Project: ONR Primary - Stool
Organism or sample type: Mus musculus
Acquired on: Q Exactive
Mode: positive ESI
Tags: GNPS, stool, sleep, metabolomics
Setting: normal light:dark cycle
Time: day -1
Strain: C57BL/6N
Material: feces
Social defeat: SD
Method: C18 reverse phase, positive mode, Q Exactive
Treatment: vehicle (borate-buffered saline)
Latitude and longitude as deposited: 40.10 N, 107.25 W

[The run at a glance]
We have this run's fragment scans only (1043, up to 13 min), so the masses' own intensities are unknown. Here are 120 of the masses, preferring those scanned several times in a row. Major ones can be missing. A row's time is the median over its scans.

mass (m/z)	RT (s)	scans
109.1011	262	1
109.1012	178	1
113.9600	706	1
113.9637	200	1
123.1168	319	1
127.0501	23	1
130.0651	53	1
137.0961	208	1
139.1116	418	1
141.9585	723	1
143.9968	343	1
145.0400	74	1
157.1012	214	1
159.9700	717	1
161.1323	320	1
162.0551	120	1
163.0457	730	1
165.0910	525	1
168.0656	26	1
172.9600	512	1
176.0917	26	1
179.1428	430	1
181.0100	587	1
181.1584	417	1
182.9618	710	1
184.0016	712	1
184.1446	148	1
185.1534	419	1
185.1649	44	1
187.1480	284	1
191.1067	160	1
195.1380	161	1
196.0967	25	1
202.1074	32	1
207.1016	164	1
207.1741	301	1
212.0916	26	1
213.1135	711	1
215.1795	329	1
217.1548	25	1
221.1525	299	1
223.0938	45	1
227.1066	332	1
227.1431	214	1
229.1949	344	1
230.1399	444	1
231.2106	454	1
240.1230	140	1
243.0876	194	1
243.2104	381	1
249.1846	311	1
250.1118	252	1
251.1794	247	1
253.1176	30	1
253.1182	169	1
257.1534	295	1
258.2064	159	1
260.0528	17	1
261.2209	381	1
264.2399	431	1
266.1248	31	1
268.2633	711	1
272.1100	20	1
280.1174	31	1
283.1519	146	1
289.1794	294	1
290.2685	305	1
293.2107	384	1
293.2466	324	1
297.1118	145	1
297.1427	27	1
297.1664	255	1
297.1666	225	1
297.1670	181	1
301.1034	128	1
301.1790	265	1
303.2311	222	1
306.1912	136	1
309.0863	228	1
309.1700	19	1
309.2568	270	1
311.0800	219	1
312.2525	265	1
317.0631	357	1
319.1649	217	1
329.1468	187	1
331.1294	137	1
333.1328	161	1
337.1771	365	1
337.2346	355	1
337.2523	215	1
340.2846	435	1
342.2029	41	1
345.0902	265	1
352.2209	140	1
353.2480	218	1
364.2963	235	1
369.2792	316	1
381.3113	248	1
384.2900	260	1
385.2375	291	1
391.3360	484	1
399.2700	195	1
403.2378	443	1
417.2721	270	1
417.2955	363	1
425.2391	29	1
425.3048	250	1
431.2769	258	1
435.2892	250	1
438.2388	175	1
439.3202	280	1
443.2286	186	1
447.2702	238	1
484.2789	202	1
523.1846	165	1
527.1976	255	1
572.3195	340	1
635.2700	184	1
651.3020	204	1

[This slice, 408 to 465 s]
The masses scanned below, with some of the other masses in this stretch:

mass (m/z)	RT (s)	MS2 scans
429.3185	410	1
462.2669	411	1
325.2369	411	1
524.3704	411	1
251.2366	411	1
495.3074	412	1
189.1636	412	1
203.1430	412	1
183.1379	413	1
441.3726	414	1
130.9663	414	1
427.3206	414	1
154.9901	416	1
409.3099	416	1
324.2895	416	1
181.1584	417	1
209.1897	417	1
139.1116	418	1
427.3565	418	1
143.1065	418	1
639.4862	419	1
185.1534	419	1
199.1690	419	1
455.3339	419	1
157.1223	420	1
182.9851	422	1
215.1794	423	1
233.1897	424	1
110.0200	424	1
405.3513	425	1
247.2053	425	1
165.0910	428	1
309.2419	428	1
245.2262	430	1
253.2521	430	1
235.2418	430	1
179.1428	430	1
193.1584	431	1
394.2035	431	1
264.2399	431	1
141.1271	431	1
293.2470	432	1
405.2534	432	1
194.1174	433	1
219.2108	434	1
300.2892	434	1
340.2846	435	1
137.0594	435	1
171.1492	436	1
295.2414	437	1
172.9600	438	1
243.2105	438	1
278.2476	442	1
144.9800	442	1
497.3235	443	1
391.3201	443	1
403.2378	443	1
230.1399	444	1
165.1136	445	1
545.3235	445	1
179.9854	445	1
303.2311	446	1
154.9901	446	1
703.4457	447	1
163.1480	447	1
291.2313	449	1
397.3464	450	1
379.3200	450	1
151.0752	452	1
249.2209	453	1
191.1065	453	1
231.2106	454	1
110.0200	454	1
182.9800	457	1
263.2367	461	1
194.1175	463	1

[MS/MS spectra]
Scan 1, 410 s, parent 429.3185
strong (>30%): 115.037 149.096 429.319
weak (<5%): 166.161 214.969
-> Composition C22H46NaO6+; not identified further. A better scan would help confirm this.
Annotated peaks: 115.037 = C3H8NaO3+; 149.096 = C10H13O+; 429.319 = precursor

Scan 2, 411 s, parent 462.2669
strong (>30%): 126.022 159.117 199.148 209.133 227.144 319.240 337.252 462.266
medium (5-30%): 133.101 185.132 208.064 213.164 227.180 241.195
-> Ion formula probably C26H40NO4S+.
Annotated peaks: 126.022 = C2H8NO3S+; 133.101 = C10H13+; 159.117 = C12H15+; 185.132 = C14H17+; 199.148 = C15H19+; 208.064 = C7H14NO4S+; 209.133 = C16H17+; 213.164 = C16H21+; 227.144 = C16H19O+; 227.180 = C17H23+; 241.195 = C18H25+; 337.252 = C24H33O+; 462.266 = precursor

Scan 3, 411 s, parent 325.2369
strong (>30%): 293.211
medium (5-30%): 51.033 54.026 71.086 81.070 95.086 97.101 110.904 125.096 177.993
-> Tentatively the lipid FA 18:3;O2 methyl ester (C19H32O4, [M+H]+). A better scan would help confirm this.
Annotated peaks: 71.086 = C5H11+; 81.070 = C6H9+; 95.086 = C7H11+; 97.101 = C7H13+; 125.096 = C8H13O+; 293.211 = C18H29O3+ loss of CH4O

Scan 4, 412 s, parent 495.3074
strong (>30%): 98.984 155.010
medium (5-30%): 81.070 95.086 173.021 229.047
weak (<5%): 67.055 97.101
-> Ion C24H48O8P+, likely [M+H]+ of C24H47O8P; structure open. Likely class: Glycerophospholipids.
Annotated peaks: 81.070 = C6H9+; 95.086 = C7H11+; 98.984 = H4O4P+; 155.010 = C3H8O5P+; 173.021 = C3H10O6P+; 229.047 = C6H14O7P+

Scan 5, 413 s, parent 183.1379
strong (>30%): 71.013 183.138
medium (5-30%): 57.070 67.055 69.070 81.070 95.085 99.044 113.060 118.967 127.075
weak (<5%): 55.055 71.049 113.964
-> Ion C11H19O2+, likely [M+H]+ of C11H18O2; structure open.
Candidates for C11H18O2 [M+H]+, with the chance of each: 2-hexyl-2,3-dihydropyran-4-one, CCCCCCC1CC(=O)C=CO1 6%; 4-hexyl-3-hydroxycyclopent-2-en-1-one, CCCCCCC1CC(=O)C=C1O 4%; something else 90%
Annotated peaks: 55.055 = C4H7+; 57.070 = C4H9+; 67.055 = C5H7+; 69.070 = C5H9+; 71.013 = C3H3O2+; 81.070 = C6H9+; 95.085 = C7H11+ loss of C4H8O2; 99.044 = C5H7O2+ loss of C6H12; 113.060 = C6H9O2+ loss of C5H10; 127.075 = C7H11O2+ loss of C4H8; 183.138 = precursor

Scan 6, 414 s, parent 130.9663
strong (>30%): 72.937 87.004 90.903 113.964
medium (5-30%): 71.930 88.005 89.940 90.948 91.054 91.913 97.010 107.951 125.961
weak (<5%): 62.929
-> Reads as inorganic or metal-containing ion.

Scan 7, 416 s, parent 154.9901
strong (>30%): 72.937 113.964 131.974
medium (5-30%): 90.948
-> Reads as inorganic or metal-containing ion.

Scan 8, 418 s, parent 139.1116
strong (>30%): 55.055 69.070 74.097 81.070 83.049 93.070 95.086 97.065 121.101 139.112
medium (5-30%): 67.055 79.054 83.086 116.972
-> Composition C9H15O+; not identified further.
Annotated peaks: 55.055 = C4H7+ loss of C5H8O; 67.055 = C5H7+ loss of C4H8O; 69.070 = C5H9+ loss of C4H6O; 79.054 = C6H7+ loss of C3H8O; 81.070 = C6H9+ loss of C3H6O; 83.049 = C5H7O+ loss of C4H8; 83.086 = C6H11+ loss of C3H4O; 93.070 = C7H9+ loss of C2H6O; 95.086 = C7H11+ loss of C2H4O; 97.065 = C6H9O+ loss of C3H6; 121.101 = C9H13+ loss of H2O; 139.112 = precursor

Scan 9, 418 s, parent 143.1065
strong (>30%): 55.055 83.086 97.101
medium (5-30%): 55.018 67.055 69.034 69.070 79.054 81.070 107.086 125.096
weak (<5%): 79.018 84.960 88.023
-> Ion C8H15O2+, likely [M+H]+ of C8H14O2; structure open.
Candidates for C8H14O2 [M+H]+, with the chance of each: CCCC1CCCC(=O)O1 26%; gamma-Octanolactone, CCCCC1CCC(=O)O1 13%; 6,6-dimethyloxepan-2-one, CC1(C)CCCC(=O)OC1 3%; something else 58%
Annotated peaks: 55.018 = C3H3O+ loss of C5H12O; 55.055 = C4H7+ loss of C4H8O2; 67.055 = C5H7+ loss of C3H8O2; 69.034 = C4H5O+ loss of C4H10O; 69.070 = C5H9+ loss of C3H6O2; 79.054 = C6H7+; 81.070 = C6H9+ loss of C2H6O2; 83.086 = C6H11+ loss of C2H4O2; 97.101 = C7H13+ loss of CH2O2; 107.086 = C8H11+ loss of 2 H2O; 125.096 = C8H13O+ loss of H2O

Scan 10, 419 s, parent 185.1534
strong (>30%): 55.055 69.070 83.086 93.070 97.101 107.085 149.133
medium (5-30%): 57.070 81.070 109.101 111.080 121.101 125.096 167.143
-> Likely delta-Undecalactone, CCCCCCC1CCCC(=O)O1 or a close isomer (C11H20O2, [M+H]+).
Candidates, with the chance of each: delta-Undecalactone, CCCCCCC1CCCC(=O)O1 as [M+H]+ 31%; 11-hydroxyundecanoic acid, O=C(O)CCCCCCCCCCO as [M+H-H2O]+ 6%; CCCCCCC1(C)CCC(=O)O1 as [M+H]+ 4%; something else 59%
Annotated peaks: 55.055 = C4H7+; 57.070 = C4H9+; 69.070 = C5H9+; 81.070 = C6H9+; 83.086 = C6H11+; 93.070 = C7H9+; 97.101 = C7H13+ loss of C4H8O2; 107.085 = C8H11+; 109.101 = C8H13+ loss of C3H8O2; 111.080 = C7H11O+ loss of C4H10O; 121.101 = C9H13+; 125.096 = C8H13O+ loss of C3H8O; 149.133 = C11H17+ loss of 2 H2O; 167.143 = C11H19O+ loss of H2O

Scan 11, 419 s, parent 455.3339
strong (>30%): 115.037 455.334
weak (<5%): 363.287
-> Ion C24H48NaO6+, likely [M+Na]+ of C24H48O6; structure open.
Annotated peaks: 115.037 = C3H8NaO3+; 363.287 = C21H40NaO3+ loss of C3H8O3; 455.334 = precursor

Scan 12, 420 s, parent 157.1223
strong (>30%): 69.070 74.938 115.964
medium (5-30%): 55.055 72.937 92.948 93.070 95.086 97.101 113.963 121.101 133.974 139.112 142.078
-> Composition C9H17O2+; not identified further. A better scan would help confirm this. Some main peaks are unassigned, so the spectrum may be mixed.

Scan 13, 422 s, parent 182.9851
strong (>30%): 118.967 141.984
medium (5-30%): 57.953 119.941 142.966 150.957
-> Reads as inorganic or metal-containing ion.

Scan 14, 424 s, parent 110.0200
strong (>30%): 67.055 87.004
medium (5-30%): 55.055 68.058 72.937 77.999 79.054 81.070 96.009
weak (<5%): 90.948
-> No confident match or formula.

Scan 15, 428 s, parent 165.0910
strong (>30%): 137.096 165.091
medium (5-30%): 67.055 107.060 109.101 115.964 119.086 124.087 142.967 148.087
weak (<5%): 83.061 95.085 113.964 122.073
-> Tentatively Duroquinone, CC1=C(C)C(=O)C(C)=C(C)C1=O (C10H12O2, [M+H]+).
Candidates for C10H12O2 [M+H]+, with the chance of each: Duroquinone, CC1=C(C)C(=O)C(C)=C(C)C1=O 63%; CC1=C2CCC(C)C=C2OC1=O 4%; something else 33%
Annotated peaks: 67.055 = C5H7+ loss of C5H6O2; 95.085 = C7H11+ loss of C3H2O2; 109.101 = C8H13+ loss of C2O2; 119.086 = C9H11+ loss of CH2O2; 137.096 = C9H13O+ loss of CO; 165.091 = precursor

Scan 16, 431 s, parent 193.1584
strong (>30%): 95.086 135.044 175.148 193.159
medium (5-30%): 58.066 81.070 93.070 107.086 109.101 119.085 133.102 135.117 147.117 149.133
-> Ion C13H21O+, likely [M+H]+ of C13H20O; structure open.
Annotated peaks: 81.070 = C6H9+; 93.070 = C7H9+; 95.086 = C7H11+ loss of C6H10O; 107.086 = C8H11+ loss of C5H10O; 109.101 = C8H13+ loss of C5H8O; 119.085 = C9H11+ loss of C4H10O; 133.102 = C10H13+ loss of C3H8O; 135.117 = C10H15+ loss of C3H6O; 147.117 = C11H15+ loss of C2H6O; 149.133 = C11H17+ loss of C2H4O; 175.148 = C13H19+ loss of H2O; 193.159 = precursor

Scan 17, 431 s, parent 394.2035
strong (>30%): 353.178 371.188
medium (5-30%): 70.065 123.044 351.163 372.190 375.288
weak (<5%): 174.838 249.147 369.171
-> Low-mass fragments fit 123.044 C7H7O2+, 70.065 C4H8N+.

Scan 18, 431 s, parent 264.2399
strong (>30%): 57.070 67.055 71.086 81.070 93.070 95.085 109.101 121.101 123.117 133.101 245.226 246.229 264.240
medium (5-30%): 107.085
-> Ion formula probably C18H31O+. What was isolated is the M+1 isotope of that ion.

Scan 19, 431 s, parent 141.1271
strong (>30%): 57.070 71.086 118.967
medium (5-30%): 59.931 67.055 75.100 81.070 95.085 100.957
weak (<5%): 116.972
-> Composition C9H17O+; not identified further.
Annotated peaks: 57.070 = C4H9+ loss of C5H8O; 67.055 = C5H7+ loss of C4H10O; 71.086 = C5H11+ loss of C4H6O; 81.070 = C6H9+ loss of C3H8O; 95.085 = C7H11+ loss of C2H6O

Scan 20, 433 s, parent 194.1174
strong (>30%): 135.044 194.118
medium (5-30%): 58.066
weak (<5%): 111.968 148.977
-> Tentatively (4-carboxyphenyl)methyl-trimethylazanium, C[N+](C)(C)Cc1ccc(C(=O)O)cc1 (C11H16NO2, [M]+).
Candidates for C11H16NO2 [M]+, with the chance of each: (4-carboxyphenyl)methyl-trimethylazanium, C[N+](C)(C)Cc1ccc(C(=O)O)cc1 58%; (3-carboxyphenyl)methyl-trimethylazanium, C[N+](C)(C)Cc1cccc(C(=O)O)c1 6%; something else 36%
Annotated peaks: 58.066 = C3H8N+; 135.044 = C8H7O2+ loss of C3H9N; 194.118 = precursor

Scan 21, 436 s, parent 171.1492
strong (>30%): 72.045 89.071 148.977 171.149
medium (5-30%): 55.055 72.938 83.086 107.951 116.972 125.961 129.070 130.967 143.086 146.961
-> Tentatively 3-Cyclohexyl-1,1-dimethylurea, CN(C)C(=O)NC1CCCCC1 (C9H18N2O, [M+H]+). A better scan would help confirm this.
Candidates for C9H18N2O [M+H]+, with the chance of each: 3-Cyclohexyl-1,1-dimethylurea, CN(C)C(=O)NC1CCCCC1 52%; something else 48%
Annotated peaks: 55.055 = C4H7+; 72.045 = C3H6NO+ loss of C6H13N; 83.086 = C6H11+ loss of C3H8N2O; 89.071 = C3H9N2O+ loss of C6H10; 171.149 = precursor

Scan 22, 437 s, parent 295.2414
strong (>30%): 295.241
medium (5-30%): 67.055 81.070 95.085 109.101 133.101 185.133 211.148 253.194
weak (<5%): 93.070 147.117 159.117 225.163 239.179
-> Ion formula probably C22H31+.
Annotated peaks: 67.055 = C5H7+; 81.070 = C6H9+; 93.070 = C7H9+; 95.085 = C7H11+; 109.101 = C8H13+; 133.101 = C10H13+; 147.117 = C11H15+; 159.117 = C12H15+; 185.133 = C14H17+; 211.148 = C16H19+ loss of C6H12; 225.163 = C17H21+ loss of C5H10; 239.179 = C18H23+ loss of C4H8; 295.241 = precursor

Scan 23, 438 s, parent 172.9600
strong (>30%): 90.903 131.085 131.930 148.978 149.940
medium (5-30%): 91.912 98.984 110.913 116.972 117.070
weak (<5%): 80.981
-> Reads as inorganic or metal-containing ion.

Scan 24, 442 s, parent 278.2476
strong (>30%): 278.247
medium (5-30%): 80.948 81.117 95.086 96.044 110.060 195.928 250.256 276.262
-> Ion formula probably C18H32NO+. A better scan would help confirm this.

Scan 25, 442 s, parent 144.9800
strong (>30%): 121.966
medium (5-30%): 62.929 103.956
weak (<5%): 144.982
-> Reads as inorganic or metal-containing ion.

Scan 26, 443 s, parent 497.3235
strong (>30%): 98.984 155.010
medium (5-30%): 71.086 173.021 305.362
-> Tentatively the lipid LPG O-18:1 (C24H49O8P, [M+H]+).
Annotated peaks: 71.086 = C5H11+; 98.984 = H4O4P+; 155.010 = C3H8O5P+; 173.021 = C3H10O6P+

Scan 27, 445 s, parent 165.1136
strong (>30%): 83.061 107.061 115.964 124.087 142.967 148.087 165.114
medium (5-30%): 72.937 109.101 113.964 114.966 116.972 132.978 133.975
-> Ion formula probably C8H13N4+.

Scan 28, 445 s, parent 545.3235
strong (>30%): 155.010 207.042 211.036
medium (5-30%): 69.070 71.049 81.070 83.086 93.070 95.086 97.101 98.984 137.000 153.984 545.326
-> Candidate ion formulas, none certain: C28H50O8P+ 0.54; C33H46NaO5+ 0.09. If right, neutral C28H49O8P, [M+H]+. Under C28H50O8P+: assigned product ions: 211.036 C6H12O6P+, 207.042 C7H12O5P+, 155.010 C3H8O5P+, 137.000 C3H6O4P+, 98.984 H4O4P+, 97.101 C7H13+, 95.086 C7H11+, 93.070 C7H9+, 83.086 C6H11+, 81.070 C6H9+, 71.049 C4H7O+, 69.070 C5H9+.

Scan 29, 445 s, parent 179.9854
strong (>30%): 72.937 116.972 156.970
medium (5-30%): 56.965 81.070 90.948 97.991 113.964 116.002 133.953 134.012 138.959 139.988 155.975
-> Probably not a sample metabolite as such: iron adduct ion, FeC5H6N3O+.

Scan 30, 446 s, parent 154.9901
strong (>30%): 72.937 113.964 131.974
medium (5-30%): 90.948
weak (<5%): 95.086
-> Reads as inorganic or metal-containing ion.

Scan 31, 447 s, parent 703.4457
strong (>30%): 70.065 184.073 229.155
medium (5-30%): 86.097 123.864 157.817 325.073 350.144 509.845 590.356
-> Candidate ion formulas, none certain: C46H59N2O4+ 0.17. Low-mass fragments fit 86.097 C5H12N+, 70.065 C4H8N+. Commonly read as 70.065 (proline immonium), though other structures fit.

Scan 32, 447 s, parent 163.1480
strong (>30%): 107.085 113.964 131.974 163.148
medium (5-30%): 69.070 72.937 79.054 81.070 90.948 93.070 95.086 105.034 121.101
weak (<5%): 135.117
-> Composition C12H19+; not identified further. A better scan would help confirm this.

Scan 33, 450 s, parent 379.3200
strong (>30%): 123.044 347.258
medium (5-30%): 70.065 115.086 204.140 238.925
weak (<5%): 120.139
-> Ion C24H43O3+, likely [M+H]+ of C24H42O3; structure open. Likely class: Fatty Acyls. A better scan would help confirm this.
Candidates for C24H42O3 [M+H]+, with the chance of each: CCCCCCCCCCCCCCCCC(O)Cc1cc(O)cc(O)c1 (in silico) 10%; something else 90%
Annotated peaks: 123.044 = C7H7O2+

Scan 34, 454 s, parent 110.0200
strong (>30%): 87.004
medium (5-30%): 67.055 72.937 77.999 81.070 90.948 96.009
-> Not annotated.

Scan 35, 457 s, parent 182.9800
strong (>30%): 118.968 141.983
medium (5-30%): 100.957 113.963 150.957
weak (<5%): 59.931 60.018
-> Reads as inorganic or metal-containing ion.

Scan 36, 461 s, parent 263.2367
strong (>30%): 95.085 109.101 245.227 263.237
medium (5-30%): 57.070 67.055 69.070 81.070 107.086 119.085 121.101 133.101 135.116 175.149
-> Composition C18H31O+; not identified further. Likely class: Fatty Acyls.
Annotated peaks: 57.070 = C4H9+; 67.055 = C5H7+; 69.070 = C5H9+; 81.070 = C6H9+; 95.085 = C7H11+; 107.086 = C8H11+; 109.101 = C8H13+; 119.085 = C9H11+; 121.101 = C9H13+; 133.101 = C10H13+; 135.116 = C10H15+; 245.227 = C18H29+ loss of H2O; 263.237 = precursor

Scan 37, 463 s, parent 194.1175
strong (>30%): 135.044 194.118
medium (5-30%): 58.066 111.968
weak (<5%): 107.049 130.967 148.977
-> Tentatively (4-carboxyphenyl)methyl-trimethylazanium, C[N+](C)(C)Cc1ccc(C(=O)O)cc1 (C11H16NO2, [M]+).
Candidates for C11H16NO2 [M]+, with the chance of each: (4-carboxyphenyl)methyl-trimethylazanium, C[N+](C)(C)Cc1ccc(C(=O)O)cc1 58%; (3-carboxyphenyl)methyl-trimethylazanium, C[N+](C)(C)Cc1cccc(C(=O)O)c1 6%; something else 36%
Annotated peaks: 58.066 = C3H8N+; 135.044 = C8H7O2+ loss of C3H9N; 194.118 = precursor

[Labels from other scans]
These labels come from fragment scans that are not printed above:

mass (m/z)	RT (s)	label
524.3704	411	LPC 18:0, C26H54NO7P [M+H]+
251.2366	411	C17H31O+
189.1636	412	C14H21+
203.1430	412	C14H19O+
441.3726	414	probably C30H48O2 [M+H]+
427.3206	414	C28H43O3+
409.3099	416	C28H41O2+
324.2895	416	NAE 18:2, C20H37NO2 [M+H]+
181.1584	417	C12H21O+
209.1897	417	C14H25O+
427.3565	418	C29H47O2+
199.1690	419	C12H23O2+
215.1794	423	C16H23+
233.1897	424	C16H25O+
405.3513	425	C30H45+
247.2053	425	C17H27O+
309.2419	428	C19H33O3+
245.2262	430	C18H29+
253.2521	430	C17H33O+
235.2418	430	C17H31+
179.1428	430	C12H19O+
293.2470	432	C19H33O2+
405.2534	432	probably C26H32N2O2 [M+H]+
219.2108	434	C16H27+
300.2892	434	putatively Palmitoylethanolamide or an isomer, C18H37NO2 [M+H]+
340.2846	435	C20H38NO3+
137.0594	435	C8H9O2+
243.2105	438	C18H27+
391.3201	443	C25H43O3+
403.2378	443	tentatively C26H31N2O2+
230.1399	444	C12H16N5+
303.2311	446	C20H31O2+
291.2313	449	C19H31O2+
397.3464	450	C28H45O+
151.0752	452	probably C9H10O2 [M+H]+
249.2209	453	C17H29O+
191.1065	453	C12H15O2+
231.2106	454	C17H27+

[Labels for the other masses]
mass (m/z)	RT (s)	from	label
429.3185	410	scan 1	probably C22H46NaO6+
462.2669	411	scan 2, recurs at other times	tentatively C26H40NO4S+ (perhaps background, or a peak's tail)
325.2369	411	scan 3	tentatively FA 18:3;O2 methyl ester, C19H32O4 [M+H]+
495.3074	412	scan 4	probably C24H47O8P [M+H]+
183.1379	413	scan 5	probably C11H18O2 [M+H]+
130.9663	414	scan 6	probably an inorganic or metal-containing ion
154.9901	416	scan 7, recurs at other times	probably an inorganic or metal-containing ion (perhaps background, or a peak's tail)
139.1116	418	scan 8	C9H15O+
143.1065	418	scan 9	probably C8H14O2 [M+H]+
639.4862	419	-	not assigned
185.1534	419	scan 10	likely delta-Undecalactone or an isomer, C11H20O2 [M+H]+
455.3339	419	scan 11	probably C24H48O6 [M+Na]+
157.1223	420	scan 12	probably C9H17O2+ (the spectrum may be mixed)
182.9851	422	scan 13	probably an inorganic or metal-containing ion
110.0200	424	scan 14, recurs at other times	not assigned (perhaps background, or a peak's tail)
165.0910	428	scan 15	tentatively Duroquinone, C10H12O2 [M+H]+
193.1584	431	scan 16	probably C13H20O [M+H]+
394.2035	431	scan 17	not assigned
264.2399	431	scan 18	perhaps an isotope peak of C18H31O+
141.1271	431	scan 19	C9H17O+
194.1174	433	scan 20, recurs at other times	tentatively (4-carboxyphenyl)methyl-trimethylazanium, C11H16NO2 [M]+, usually a lab contaminant (perhaps background, or a peak's tail)
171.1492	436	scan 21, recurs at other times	tentatively 3-Cyclohexyl-1,1-dimethylurea, C9H18N2O [M+H]+ (perhaps background, or a peak's tail)
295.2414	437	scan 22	tentatively C22H31+
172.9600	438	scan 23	probably an inorganic or metal-containing ion
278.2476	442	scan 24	tentatively C18H32NO+
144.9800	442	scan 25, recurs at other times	probably an inorganic or metal-containing ion (perhaps background, or a peak's tail)
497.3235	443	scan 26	tentatively LPG O-18:1, C24H49O8P [M+H]+
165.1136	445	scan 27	tentatively C8H13N4+
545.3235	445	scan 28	not assigned
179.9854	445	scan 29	probably an iron adduct ion
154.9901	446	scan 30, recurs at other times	probably an inorganic or metal-containing ion (perhaps background, or a peak's tail)
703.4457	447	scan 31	not assigned
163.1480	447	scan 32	probably C12H19+
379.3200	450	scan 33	probably C24H42O3 [M+H]+
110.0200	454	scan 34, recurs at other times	not assigned (perhaps background, or a peak's tail)
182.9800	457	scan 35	probably an inorganic or metal-containing ion
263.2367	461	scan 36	C18H31O+
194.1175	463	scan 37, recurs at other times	tentatively (4-carboxyphenyl)methyl-trimethylazanium, C11H16NO2 [M]+, usually a lab contaminant (perhaps background, or a peak's tail)